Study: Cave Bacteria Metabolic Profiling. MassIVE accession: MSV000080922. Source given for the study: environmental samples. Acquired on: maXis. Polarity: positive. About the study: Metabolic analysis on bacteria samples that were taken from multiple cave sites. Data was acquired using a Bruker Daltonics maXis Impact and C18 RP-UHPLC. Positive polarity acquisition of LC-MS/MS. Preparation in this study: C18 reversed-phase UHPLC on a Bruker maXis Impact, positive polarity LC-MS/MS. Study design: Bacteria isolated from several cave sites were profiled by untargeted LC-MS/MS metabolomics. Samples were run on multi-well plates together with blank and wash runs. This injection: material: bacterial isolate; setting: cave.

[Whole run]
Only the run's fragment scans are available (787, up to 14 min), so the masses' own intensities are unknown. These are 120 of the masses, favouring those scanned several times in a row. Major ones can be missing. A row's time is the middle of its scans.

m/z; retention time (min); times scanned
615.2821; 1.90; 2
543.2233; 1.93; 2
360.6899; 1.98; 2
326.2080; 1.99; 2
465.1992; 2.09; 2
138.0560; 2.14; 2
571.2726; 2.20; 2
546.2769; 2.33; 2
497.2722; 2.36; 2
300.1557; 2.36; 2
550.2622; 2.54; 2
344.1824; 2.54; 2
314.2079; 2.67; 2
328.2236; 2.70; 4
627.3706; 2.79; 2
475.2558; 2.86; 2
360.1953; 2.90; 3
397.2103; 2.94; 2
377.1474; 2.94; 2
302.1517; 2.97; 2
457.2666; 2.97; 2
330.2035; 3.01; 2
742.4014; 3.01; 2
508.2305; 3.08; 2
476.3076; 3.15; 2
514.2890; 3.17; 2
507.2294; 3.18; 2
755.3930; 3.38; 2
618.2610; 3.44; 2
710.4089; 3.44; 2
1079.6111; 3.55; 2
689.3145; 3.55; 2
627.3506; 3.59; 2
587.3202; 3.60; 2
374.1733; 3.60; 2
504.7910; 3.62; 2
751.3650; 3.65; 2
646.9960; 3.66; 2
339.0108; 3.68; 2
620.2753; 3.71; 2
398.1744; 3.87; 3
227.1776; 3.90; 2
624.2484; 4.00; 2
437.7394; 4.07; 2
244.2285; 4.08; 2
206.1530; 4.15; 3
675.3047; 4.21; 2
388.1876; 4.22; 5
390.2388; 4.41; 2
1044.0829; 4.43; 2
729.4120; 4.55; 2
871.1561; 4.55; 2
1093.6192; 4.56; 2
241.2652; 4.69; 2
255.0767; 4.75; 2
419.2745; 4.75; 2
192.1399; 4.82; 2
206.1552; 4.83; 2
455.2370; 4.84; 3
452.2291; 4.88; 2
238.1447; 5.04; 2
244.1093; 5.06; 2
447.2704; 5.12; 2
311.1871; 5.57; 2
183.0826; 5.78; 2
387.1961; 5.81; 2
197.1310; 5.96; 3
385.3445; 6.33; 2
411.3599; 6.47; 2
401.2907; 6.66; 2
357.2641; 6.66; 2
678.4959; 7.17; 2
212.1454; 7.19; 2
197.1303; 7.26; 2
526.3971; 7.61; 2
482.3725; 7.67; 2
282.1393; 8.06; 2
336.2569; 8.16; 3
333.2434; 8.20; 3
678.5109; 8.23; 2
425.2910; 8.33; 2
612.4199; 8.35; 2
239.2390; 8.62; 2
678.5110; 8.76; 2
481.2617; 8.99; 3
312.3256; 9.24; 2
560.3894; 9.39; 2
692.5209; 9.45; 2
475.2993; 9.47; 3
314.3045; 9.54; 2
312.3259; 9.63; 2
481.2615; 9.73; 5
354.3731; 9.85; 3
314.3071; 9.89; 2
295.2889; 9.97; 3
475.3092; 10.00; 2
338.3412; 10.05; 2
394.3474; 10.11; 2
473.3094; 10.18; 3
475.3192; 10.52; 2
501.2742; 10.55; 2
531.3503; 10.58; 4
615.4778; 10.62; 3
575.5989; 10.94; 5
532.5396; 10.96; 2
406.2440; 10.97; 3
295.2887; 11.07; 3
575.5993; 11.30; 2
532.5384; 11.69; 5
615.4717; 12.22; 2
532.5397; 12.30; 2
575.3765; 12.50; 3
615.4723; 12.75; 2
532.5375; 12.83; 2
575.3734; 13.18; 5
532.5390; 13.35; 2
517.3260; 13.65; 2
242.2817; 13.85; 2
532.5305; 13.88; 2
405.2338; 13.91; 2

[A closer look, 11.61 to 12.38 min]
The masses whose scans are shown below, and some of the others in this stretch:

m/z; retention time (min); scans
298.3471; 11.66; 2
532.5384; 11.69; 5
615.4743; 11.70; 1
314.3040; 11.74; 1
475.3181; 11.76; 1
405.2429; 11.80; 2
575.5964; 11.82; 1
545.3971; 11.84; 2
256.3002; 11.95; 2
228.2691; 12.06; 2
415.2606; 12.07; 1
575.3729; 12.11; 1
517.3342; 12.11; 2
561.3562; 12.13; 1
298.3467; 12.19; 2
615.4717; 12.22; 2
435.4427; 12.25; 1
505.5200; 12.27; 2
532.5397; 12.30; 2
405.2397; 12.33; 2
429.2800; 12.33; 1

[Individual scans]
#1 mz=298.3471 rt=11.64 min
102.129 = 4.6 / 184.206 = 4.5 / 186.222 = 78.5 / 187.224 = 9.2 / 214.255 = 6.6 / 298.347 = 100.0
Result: Ion formula C20H44N+; adduct and structure open. Estimated probability 0.97. Likely class: Organonitrogen compounds.
Annotated peaks:
  102.129 = C6H16N+
  184.206 = C12H26N+
  186.222 = C12H28N+
  214.255 = C14H32N+
  298.347 = precursor

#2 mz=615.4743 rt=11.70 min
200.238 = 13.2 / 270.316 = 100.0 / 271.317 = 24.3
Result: Formula candidates: C37H63N2O5+ 0.08. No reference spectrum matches.

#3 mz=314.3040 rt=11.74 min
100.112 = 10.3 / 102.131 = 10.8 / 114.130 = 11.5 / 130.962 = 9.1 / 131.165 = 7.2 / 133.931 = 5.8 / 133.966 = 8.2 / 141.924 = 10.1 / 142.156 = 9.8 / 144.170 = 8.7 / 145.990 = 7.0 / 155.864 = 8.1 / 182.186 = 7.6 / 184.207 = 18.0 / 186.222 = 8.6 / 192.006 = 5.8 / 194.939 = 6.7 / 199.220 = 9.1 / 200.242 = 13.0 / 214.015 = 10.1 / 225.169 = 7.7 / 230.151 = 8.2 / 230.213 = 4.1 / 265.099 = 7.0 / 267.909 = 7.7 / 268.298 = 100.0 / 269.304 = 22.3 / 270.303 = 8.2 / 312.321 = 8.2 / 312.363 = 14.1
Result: Mass differences fit CH2O2 to 268.298. Fragments with one fitting formula: 114.130 C7H16N+, 100.112 C6H14N+. Formula candidates: C19H40NO2+ 0.48. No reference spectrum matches.

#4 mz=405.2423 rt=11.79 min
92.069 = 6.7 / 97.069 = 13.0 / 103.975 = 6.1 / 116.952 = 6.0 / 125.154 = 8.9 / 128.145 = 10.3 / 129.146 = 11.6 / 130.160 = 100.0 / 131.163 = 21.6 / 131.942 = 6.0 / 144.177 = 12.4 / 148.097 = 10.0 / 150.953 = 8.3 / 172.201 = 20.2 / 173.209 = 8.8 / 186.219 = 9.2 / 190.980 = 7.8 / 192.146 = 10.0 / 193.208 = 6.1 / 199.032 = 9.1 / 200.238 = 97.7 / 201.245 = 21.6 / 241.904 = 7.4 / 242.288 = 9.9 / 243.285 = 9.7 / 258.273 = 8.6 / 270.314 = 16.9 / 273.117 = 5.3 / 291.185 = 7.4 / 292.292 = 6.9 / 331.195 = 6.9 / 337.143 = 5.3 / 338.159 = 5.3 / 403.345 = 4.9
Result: Fragments with one fitting formula: 148.097 C6H14NO3+, 130.160 C8H20N+, 128.145 C8H18N+. No confident formula. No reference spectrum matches.

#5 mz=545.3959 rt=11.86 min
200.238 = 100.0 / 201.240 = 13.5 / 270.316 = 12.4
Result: Formula candidates: C32H53N2O5+ 0.09. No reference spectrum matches.

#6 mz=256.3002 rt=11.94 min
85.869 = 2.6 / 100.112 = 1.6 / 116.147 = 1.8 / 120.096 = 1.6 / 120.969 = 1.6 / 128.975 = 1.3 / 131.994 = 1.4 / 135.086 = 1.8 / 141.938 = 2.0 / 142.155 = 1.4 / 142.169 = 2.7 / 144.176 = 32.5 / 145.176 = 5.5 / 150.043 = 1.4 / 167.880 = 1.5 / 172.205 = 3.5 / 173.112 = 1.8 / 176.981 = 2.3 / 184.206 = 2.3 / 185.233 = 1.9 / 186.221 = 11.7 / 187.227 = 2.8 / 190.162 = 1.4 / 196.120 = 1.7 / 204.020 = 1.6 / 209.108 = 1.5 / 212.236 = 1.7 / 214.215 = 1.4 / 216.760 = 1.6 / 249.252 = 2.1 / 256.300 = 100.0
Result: Best ion formula, uncertain: C17H38N+. Estimated probability 0.83.
Annotated peaks:
  100.112 = C6H14N+
  144.176 = C9H22N+
  172.205 = C11H26N+
  184.206 = C12H26N+
  186.221 = C12H28N+
  212.236 = C14H30N+
  256.300 = precursor

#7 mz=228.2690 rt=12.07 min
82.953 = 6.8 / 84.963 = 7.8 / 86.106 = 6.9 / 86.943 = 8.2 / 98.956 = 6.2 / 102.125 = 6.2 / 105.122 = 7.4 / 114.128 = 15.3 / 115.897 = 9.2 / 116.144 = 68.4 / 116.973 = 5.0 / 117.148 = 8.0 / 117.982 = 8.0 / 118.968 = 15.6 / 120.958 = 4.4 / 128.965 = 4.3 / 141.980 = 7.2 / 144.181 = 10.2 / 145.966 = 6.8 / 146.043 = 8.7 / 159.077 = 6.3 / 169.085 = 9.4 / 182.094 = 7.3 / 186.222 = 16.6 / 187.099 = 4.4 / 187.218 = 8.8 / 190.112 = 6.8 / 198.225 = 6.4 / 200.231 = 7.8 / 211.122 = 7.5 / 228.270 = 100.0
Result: Best ion formula, uncertain: C15H34N+.

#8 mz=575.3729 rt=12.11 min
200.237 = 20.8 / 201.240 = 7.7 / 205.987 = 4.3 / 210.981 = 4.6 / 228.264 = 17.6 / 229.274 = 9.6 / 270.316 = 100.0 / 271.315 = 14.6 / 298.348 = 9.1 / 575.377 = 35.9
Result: Formula candidates: C32H51N2O7+ 0.11. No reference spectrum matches.

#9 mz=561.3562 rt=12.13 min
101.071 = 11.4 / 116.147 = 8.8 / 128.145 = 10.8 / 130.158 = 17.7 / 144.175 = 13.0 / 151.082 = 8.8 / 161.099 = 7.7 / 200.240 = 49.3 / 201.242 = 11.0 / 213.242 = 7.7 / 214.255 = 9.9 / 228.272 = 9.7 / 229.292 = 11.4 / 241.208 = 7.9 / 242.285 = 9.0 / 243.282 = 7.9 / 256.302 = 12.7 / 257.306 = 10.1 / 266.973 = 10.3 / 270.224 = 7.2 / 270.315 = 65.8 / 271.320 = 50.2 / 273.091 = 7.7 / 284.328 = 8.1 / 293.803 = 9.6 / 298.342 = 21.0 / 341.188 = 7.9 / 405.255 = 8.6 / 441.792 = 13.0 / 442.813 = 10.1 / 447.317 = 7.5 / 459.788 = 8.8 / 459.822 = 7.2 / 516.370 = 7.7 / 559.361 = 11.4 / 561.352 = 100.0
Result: Fragments with one fitting formula: 144.175 C9H22N+, 130.158 C8H20N+, 128.145 C8H18N+, 101.071 C4H9N2O+. No confident formula. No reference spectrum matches.

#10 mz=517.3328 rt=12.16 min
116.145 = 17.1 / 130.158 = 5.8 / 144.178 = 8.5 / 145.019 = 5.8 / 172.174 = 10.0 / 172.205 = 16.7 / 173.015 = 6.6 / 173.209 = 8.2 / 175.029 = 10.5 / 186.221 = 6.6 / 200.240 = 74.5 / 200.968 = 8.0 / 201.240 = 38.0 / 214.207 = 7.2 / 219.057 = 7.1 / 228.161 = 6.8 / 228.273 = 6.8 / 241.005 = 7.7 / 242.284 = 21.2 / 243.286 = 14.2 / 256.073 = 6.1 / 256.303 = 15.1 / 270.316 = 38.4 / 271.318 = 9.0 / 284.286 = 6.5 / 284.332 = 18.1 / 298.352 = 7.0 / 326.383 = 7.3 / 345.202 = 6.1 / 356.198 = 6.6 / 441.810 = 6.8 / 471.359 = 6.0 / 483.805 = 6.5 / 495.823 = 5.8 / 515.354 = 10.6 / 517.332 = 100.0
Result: Fragments with one fitting formula: 172.205 C11H26N+, 130.158 C8H20N+, 116.145 C7H18N+. No confident formula. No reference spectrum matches.

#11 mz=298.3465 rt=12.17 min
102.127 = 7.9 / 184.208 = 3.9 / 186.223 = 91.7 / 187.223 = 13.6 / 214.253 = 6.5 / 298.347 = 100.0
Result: Best ion formula, uncertain: C20H44N+. This scan alone may not settle the call. Estimated probability 0.65.
Annotated peaks:
  102.127 = C6H16N+
  184.208 = C12H26N+
  186.223 = C12H28N+
  214.253 = C14H32N+
  298.347 = precursor

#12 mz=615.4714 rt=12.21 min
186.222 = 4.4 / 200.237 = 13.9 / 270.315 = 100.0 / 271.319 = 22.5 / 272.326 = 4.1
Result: Formula candidates: C37H63N2O5+ 0.09. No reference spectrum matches.

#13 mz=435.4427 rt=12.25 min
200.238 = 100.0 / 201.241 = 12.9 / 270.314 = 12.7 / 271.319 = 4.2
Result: Formula candidates: C27H55N4+ 0.22. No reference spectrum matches.

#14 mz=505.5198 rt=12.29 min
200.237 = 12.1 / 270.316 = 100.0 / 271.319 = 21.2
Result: Formula candidates: C32H65N4+ 0.15. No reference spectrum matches.

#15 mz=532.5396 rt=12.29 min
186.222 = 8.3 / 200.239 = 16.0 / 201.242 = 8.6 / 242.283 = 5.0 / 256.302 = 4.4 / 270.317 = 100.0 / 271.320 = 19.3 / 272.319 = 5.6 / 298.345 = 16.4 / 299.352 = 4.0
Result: Formula candidates: C36H70NO+ 0.17. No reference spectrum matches.

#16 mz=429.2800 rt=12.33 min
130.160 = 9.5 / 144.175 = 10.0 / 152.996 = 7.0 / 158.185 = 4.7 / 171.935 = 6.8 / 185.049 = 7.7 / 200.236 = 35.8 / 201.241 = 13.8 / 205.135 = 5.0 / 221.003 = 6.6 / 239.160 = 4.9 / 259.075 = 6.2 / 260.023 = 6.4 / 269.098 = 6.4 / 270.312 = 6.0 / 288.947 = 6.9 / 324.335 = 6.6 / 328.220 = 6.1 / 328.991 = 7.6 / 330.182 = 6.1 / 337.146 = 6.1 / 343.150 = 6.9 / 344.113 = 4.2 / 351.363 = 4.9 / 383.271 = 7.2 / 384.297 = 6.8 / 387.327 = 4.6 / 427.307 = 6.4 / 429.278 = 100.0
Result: Fragments with one fitting formula: 144.175 C9H22N+, 130.160 C8H20N+. No confident formula. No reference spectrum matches.

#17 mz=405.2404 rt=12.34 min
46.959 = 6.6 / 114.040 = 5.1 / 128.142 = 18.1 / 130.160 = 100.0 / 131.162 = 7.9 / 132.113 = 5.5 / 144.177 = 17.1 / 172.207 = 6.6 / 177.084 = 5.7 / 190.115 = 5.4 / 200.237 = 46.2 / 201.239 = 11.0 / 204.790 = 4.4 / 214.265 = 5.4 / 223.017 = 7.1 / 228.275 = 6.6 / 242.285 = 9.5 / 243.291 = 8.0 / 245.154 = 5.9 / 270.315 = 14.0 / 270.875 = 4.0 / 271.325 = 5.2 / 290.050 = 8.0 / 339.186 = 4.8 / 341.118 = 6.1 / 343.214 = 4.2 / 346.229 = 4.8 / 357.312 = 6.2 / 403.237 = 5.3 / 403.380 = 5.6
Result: Fragments with one fitting formula: 172.207 C11H26N+, 132.113 C5H14N3O+, 130.160 C8H20N+, 128.142 C8H18N+. No confident formula. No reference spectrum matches.

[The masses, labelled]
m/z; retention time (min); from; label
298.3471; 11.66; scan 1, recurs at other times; C20H44N+ (perhaps background, or a peak's tail)
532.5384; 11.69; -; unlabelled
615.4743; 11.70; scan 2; unlabelled
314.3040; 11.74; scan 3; unlabelled
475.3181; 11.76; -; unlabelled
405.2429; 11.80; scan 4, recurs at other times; unlabelled (perhaps background, or a peak's tail)
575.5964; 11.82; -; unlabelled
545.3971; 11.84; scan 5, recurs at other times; unlabelled (perhaps background, or a peak's tail)
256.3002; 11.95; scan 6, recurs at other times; tentatively C17H38N+ (perhaps background, or a peak's tail)
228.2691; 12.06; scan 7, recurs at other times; tentatively C15H34N+ (perhaps background, or a peak's tail)
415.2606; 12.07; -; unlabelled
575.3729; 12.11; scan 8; unlabelled
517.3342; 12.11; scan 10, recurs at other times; unlabelled (perhaps background, or a peak's tail)
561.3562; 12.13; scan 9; unlabelled
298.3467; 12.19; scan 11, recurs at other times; tentatively C20H44N+ (perhaps background, or a peak's tail)
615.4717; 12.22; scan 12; unlabelled
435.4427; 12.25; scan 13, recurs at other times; unlabelled (perhaps background, or a peak's tail)
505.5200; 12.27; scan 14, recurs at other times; unlabelled (perhaps background, or a peak's tail)
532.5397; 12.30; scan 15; unlabelled
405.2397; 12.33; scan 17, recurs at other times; unlabelled (perhaps background, or a peak's tail)
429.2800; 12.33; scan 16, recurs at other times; unlabelled (perhaps background, or a peak's tail)